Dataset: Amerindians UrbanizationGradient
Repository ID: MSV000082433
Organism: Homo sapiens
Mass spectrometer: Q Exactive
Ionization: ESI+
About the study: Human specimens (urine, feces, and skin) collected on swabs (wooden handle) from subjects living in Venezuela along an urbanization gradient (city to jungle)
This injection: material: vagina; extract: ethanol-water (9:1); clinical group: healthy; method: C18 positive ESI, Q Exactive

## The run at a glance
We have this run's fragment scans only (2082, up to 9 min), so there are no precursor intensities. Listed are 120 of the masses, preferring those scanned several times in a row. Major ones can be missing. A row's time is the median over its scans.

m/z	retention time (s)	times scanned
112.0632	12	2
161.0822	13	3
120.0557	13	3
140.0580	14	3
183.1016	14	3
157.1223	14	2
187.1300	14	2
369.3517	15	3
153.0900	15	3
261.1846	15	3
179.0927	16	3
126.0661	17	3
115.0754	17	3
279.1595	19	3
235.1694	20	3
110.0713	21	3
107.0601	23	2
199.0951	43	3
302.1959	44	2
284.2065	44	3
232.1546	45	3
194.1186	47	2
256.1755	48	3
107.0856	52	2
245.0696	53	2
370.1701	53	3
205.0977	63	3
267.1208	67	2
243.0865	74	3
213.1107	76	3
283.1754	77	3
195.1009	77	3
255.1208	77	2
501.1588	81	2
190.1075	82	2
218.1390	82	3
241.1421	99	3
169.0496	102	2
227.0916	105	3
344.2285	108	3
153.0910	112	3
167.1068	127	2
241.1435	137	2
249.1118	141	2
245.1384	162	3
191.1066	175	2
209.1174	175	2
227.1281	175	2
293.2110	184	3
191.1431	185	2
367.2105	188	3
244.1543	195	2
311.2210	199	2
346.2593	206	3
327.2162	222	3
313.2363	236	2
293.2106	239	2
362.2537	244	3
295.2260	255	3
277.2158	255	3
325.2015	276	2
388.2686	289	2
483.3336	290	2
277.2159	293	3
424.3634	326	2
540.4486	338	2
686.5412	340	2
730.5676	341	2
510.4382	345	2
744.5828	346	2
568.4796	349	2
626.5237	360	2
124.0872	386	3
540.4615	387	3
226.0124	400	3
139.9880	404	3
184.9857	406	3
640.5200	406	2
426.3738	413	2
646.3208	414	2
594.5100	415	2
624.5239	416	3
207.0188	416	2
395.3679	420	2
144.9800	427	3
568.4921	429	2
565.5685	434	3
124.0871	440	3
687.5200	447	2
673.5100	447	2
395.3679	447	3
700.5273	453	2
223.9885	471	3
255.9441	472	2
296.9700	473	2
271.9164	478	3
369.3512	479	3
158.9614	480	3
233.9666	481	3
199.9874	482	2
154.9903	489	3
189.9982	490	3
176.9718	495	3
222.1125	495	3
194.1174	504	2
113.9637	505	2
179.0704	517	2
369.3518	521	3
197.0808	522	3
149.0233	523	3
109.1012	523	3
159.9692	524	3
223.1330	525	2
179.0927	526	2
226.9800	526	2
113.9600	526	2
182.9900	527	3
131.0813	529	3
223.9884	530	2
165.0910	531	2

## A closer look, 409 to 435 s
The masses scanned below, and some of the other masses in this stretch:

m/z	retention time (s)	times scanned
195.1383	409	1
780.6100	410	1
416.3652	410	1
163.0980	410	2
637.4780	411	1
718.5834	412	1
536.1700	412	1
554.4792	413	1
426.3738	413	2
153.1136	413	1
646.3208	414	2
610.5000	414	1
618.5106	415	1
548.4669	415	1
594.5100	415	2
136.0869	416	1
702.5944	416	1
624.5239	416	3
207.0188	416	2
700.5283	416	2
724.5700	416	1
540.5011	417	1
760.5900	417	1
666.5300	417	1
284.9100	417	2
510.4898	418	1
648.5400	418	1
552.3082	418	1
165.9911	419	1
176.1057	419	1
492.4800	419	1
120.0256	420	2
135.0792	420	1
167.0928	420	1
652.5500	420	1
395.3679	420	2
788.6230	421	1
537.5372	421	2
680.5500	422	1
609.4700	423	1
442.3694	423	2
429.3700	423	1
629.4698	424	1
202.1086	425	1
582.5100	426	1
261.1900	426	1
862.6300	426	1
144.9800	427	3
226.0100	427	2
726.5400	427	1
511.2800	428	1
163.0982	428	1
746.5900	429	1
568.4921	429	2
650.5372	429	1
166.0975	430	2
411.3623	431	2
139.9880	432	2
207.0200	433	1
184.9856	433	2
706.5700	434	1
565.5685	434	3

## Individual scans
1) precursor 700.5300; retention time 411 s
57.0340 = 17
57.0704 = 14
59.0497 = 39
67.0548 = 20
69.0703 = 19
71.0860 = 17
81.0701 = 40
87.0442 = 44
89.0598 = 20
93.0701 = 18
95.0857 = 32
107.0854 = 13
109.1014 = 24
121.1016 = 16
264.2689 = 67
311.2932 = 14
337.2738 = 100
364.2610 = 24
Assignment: Tentative composition C39H75NO7P+. Likely class: Glycerophospholipids.

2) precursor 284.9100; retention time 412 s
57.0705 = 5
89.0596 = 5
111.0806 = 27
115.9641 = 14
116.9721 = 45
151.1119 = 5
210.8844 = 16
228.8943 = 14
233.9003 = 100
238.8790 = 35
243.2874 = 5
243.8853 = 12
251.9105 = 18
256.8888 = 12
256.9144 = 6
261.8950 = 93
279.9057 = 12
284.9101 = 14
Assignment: Likely inorganic or metal-containing ion.

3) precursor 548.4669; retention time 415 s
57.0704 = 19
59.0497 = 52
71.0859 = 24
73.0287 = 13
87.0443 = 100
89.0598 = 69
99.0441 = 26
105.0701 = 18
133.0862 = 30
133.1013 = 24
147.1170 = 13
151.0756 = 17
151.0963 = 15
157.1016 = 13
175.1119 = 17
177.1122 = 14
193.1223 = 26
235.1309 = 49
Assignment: Tentative composition C34H62NO4+.

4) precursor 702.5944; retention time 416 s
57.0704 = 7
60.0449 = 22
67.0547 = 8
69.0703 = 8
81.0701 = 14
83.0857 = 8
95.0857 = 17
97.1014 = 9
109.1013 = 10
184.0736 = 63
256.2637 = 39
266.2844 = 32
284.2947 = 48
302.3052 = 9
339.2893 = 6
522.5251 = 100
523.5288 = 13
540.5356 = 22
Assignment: Low-mass fragments fit 109.1013 C8H13+, 97.1014 C7H13+, 95.0857 C7H11+, 81.0701 C6H9+, 60.0449 C2H6NO+. No confident formula. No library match.

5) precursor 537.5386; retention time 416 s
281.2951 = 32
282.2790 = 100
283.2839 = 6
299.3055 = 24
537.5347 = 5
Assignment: Tentatively N-[2-(hexadecanoylamino)ethyl]hexadecanamide, CCCCCCCCCCCCCCCC(=O)NCCNC(=O)CCCCCCCCCCCCCCC or a related isomer (C34H68N2O2, [M+H]+). Likely class: Fatty Acyls.

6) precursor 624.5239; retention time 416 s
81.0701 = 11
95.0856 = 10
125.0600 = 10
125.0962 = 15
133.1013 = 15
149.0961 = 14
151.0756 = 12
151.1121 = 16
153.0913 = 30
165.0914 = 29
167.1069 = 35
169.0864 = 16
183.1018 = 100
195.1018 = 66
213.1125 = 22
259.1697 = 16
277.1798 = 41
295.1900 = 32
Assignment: Tentative composition C37H70NO6+.

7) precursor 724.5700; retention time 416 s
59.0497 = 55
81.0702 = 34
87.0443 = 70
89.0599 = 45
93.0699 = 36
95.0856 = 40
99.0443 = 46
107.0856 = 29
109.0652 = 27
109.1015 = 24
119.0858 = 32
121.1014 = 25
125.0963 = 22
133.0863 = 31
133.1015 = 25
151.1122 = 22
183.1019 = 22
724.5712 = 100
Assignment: Probably HexCer 34:0;O2, C40H79NO8, as [M+Na]+. This ion alone may not settle the call.

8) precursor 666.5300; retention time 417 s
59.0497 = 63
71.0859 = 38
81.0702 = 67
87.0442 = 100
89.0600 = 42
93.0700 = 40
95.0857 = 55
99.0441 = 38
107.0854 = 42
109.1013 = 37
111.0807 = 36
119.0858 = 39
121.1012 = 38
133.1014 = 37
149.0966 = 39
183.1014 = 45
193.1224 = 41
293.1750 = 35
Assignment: Likely formula C39H68O7 ([M+NH4]+, ion C39H72NO7+). This scan alone may not settle the call.
Candidates for C39H68O7 [M+NH4]+, with the chance of each:
Uvaricin, CCCCCCCCCCC(OC(C)=O)C1CCC(C2CCC(C(O)CCCCCCCCCCCCC3=CC(C)OC3=O)O2)O1 21%
CCCCCCCCCCCCC=CCCC(O)C1CCC(C2CCC(CCCCCCC(O)CC3=CC(C)OC3=O)O2)OCO1 4%
something else 75%

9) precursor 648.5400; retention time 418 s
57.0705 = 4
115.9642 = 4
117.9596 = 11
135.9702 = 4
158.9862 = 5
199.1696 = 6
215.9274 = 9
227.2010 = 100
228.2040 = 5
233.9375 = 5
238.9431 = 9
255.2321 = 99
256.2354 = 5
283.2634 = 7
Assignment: Candidate ion formulas, none certain: C36H74NO8+ 0.20. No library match.

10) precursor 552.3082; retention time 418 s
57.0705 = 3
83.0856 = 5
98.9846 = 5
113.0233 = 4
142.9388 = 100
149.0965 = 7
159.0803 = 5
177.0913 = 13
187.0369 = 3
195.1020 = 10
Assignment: Low-mass fragments fit 149.0965 C10H13O+, 83.0856 C6H11+. No confident formula. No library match.

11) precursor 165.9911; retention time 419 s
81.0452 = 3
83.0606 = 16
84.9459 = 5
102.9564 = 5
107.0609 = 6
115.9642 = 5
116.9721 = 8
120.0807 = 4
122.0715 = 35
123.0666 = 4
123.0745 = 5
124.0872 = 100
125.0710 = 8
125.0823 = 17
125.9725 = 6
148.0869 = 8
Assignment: No confident formula. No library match.

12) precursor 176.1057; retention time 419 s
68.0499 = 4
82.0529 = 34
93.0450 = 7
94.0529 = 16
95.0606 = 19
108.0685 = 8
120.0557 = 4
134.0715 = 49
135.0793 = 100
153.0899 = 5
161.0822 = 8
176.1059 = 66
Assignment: Tentative composition C9H15NNaO+. This ion alone may not settle the call.

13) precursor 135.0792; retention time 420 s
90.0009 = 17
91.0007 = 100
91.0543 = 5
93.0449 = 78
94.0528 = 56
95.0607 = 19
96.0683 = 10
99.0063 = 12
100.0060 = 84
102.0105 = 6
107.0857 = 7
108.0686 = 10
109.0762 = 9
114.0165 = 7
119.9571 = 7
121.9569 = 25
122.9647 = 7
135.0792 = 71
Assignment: Mass differences fit HCN to 108.0686. Low-mass fragments fit 107.0857 C8H11+, 95.0607 C5H7N2+, 93.0449 C5H5N2+, 91.0543 C7H7+. No confident formula. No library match.

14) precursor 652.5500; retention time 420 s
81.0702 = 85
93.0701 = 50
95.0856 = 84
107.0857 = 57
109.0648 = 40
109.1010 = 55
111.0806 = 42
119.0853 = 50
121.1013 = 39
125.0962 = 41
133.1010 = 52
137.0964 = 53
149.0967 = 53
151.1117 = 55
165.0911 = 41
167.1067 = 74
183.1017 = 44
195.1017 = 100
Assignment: Tentative composition C37H75NNaO6+. This ion alone may not settle the call.

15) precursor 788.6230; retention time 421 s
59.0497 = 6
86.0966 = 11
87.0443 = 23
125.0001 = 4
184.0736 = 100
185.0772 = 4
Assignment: Low-mass fragments fit 87.0443 C4H7O2+, 86.0966 C5H12N+, 59.0497 C3H7O+. No confident formula. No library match.

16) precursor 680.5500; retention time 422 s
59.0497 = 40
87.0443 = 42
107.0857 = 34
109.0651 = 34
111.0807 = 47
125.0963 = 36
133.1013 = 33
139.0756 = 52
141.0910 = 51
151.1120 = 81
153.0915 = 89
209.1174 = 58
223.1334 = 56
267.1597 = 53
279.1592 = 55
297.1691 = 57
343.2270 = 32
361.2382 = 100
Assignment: Low-mass fragments fit 151.1120 C10H15O+, 125.0963 C8H13O+, 111.0807 C7H11O+, 87.0443 C4H7O2+, 59.0497 C3H7O+. Candidate ion formulas, none certain: C37H78NO7S+ 0.08. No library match.

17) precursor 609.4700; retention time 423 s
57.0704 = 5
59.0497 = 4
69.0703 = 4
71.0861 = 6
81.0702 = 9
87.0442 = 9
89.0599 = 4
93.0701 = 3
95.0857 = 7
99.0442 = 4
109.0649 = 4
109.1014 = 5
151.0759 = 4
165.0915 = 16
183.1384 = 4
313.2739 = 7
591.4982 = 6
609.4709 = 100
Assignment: Low-mass fragments fit 95.0857 C7H11+, 87.0442 C4H7O2+, 81.0702 C6H9+, 71.0861 C5H11+, 57.0704 C4H9+. Candidate ion formulas, none certain: C36H65O7+ 0.25. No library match.

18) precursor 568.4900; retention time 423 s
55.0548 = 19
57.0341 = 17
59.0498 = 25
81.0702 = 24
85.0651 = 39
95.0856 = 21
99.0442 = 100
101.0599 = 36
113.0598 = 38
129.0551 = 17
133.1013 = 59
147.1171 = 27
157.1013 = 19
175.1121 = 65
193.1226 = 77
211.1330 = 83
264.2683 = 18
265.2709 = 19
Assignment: Low-mass fragments fit 133.1013 C10H13+, 113.0598 C6H9O2+, 101.0599 C5H9O2+, 99.0442 C5H7O2+, 85.0651 C5H9O+. No confident formula. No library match.

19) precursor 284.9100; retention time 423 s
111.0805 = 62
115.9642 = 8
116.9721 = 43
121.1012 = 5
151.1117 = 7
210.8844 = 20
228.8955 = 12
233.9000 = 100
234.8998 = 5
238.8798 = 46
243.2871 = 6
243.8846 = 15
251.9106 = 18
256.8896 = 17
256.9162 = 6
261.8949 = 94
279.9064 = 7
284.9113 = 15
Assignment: Likely inorganic or metal-containing ion.

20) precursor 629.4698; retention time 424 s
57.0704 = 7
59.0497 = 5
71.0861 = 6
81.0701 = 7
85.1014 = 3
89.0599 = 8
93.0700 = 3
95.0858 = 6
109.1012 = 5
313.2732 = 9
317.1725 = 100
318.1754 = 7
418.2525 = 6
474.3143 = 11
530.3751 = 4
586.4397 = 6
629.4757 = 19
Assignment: Low-mass fragments fit 95.0858 C7H11+, 89.0599 C4H9O2+, 81.0701 C6H9+, 71.0861 C5H11+, 57.0704 C4H9+. No confident formula. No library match.

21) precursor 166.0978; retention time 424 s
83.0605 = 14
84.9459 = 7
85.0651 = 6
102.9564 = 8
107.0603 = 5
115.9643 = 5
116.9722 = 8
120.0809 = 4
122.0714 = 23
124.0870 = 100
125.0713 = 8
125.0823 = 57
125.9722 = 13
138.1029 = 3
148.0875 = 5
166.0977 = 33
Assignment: Mass differences fit C2H2O to 124.0870. Likely formula C8H11N3O ([M+H]+, ion C8H12N3O+).
Candidates for C8H11N3O [M+H]+, with the chance of each:
N-(2,5-dimethylpyrimidin-4-yl)acetamide, CC(=O)Nc1nc(C)ncc1C (in silico) 9%
CC(=O)Nc1cnc(C)nc1C (in silico) 4%
CC(=O)Nc1nc(C)cnc1C (in silico) 4%
something else 83%

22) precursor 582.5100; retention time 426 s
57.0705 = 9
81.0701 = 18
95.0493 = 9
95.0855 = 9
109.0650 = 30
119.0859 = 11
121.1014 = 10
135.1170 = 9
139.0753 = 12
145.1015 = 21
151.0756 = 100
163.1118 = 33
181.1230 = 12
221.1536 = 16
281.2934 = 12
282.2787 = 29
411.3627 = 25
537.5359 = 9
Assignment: Low-mass fragments fit 145.1015 C11H13+, 119.0859 C9H11+, 109.0650 C7H9O+, 95.0855 C7H11+, 81.0701 C6H9+. Candidate ion formulas, none certain: C35H68NO5+ 0.77. If right, neutral C35H64O5, [M+NH4]+. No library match.

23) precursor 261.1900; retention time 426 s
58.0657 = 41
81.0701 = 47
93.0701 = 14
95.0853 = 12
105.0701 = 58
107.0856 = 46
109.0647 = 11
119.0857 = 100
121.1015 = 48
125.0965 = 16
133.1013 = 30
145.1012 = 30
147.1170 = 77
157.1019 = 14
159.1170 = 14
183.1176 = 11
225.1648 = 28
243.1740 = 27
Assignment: Low-mass fragments fit 58.0657 C3H8N+. No confident formula. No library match.

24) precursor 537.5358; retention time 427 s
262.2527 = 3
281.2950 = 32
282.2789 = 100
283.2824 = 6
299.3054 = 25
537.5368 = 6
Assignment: Tentatively N-[2-(hexadecanoylamino)ethyl]hexadecanamide, CCCCCCCCCCCCCCCC(=O)NCCNC(=O)CCCCCCCCCCCCCCC or a related isomer (C34H68N2O2, [M+H]+). Likely class: Fatty Acyls.

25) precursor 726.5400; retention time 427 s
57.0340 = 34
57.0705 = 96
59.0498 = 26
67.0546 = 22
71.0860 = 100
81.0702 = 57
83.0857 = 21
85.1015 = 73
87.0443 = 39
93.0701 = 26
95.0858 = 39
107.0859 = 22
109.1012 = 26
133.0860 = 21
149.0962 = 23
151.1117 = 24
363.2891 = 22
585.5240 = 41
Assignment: Mass differences fit C2H8NO4P to 585.5240. Probably PE O-36:4, C41H76NO7P, as [M+H]+. This scan alone may not settle the call.

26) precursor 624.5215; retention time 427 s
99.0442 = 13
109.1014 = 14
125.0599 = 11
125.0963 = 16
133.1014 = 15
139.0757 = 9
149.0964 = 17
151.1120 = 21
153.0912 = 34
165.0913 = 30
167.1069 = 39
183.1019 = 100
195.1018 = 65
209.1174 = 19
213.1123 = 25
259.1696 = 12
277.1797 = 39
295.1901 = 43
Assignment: Tentative composition C37H70NO6+.

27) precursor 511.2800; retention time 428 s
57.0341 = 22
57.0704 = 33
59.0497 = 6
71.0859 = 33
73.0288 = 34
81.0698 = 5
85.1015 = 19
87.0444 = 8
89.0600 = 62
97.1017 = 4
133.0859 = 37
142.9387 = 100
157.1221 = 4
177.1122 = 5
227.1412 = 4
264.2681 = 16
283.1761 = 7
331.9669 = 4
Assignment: Low-mass fragments fit 89.0600 C4H9O2+, 73.0288 C3H5O2+, 71.0859 C5H11+, 57.0704 C4H9+, 57.0341 C3H5O+. No confident formula. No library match.

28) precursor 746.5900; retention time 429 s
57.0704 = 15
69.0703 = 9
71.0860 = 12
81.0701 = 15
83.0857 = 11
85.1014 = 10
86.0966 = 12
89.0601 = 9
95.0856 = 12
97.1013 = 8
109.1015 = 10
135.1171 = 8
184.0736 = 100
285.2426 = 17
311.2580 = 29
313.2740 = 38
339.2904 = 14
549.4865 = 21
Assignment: Low-mass fragments fit 95.0856 C7H11+, 86.0966 C5H12N+, 81.0701 C6H9+, 71.0860 C5H11+, 57.0704 C4H9+. No confident formula. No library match.

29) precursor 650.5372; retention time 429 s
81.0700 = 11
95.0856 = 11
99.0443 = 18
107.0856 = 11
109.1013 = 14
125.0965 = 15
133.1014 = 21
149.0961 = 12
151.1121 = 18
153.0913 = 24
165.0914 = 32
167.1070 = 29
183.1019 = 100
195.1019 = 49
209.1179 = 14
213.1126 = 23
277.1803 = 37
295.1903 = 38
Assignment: Low-mass fragments fit 151.1121 C10H15O+, 133.1014 C10H13+, 125.0965 C8H13O+, 109.1013 C8H13+, 99.0443 C5H7O2+. Candidate ion formulas, none certain: C39H72NO6+ 0.54. If right, neutral C39H68O6, [M+NH4]+. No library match.

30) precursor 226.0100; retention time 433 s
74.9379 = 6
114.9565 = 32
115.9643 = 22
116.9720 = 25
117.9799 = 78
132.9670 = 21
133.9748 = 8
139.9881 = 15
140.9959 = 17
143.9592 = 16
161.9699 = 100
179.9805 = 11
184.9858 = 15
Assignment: Likely inorganic or metal-containing ion.

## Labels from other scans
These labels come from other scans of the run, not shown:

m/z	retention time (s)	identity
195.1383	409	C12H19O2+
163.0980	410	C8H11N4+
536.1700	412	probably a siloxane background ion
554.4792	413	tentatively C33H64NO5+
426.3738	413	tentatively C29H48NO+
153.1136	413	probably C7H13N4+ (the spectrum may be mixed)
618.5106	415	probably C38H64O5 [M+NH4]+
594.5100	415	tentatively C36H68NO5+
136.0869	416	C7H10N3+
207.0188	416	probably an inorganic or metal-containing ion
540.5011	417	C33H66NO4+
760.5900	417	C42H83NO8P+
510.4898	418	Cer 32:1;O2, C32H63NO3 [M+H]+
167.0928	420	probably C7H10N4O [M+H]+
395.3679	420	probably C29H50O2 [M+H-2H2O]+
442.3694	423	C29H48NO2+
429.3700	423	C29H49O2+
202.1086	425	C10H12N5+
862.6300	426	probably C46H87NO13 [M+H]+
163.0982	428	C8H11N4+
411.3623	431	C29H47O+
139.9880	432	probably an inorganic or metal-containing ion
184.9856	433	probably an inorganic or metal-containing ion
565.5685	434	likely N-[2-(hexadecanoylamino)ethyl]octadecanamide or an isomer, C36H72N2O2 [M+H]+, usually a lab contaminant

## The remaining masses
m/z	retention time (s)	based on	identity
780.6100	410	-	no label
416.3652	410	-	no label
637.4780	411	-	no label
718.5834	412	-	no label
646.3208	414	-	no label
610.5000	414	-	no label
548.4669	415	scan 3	tentatively C34H62NO4+
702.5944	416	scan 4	no label
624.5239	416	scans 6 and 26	tentatively C37H70NO6+
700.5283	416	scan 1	tentatively C39H75NO7P+
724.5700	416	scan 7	likely HexCer 34:0;O2, C40H79NO8 [M+Na]+
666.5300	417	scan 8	probably C39H68O7 [M+NH4]+
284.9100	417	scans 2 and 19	probably an inorganic or metal-containing ion
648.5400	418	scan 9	no label
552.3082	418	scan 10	no label
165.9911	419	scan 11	no label
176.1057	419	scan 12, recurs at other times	tentatively C9H15NNaO+ (perhaps background, or a peak's tail)
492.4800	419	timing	probably [M+H-H2O]+ of the molecule that gives 510.4898 (Cer 32:1;O2)
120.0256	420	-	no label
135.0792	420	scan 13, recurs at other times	no label (perhaps background, or a peak's tail)
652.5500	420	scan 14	tentatively C37H75NNaO6+
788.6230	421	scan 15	no label
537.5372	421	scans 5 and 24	tentatively N-[2-(hexadecanoylamino)ethyl]hexadecanamide or an isomer, C34H68N2O2 [M+H]+, usually a lab contaminant
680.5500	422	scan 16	no label
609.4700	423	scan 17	no label
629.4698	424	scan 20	no label
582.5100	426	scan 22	no label
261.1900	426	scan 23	no label
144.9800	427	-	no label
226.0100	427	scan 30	probably an inorganic or metal-containing ion
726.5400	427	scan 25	likely PE O-36:4, C41H76NO7P [M+H]+
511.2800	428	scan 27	no label
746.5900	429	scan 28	no label
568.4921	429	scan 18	no label
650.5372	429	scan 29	no label
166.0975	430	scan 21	probably C8H11N3O [M+H]+
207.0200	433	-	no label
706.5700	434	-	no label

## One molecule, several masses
- At 418 s, 2 masses probably come from one molecule, Cer 32:1;O2 (C32H63NO3): 510.4898 [M+H]+ and 492.4800 [M+H-H2O]+.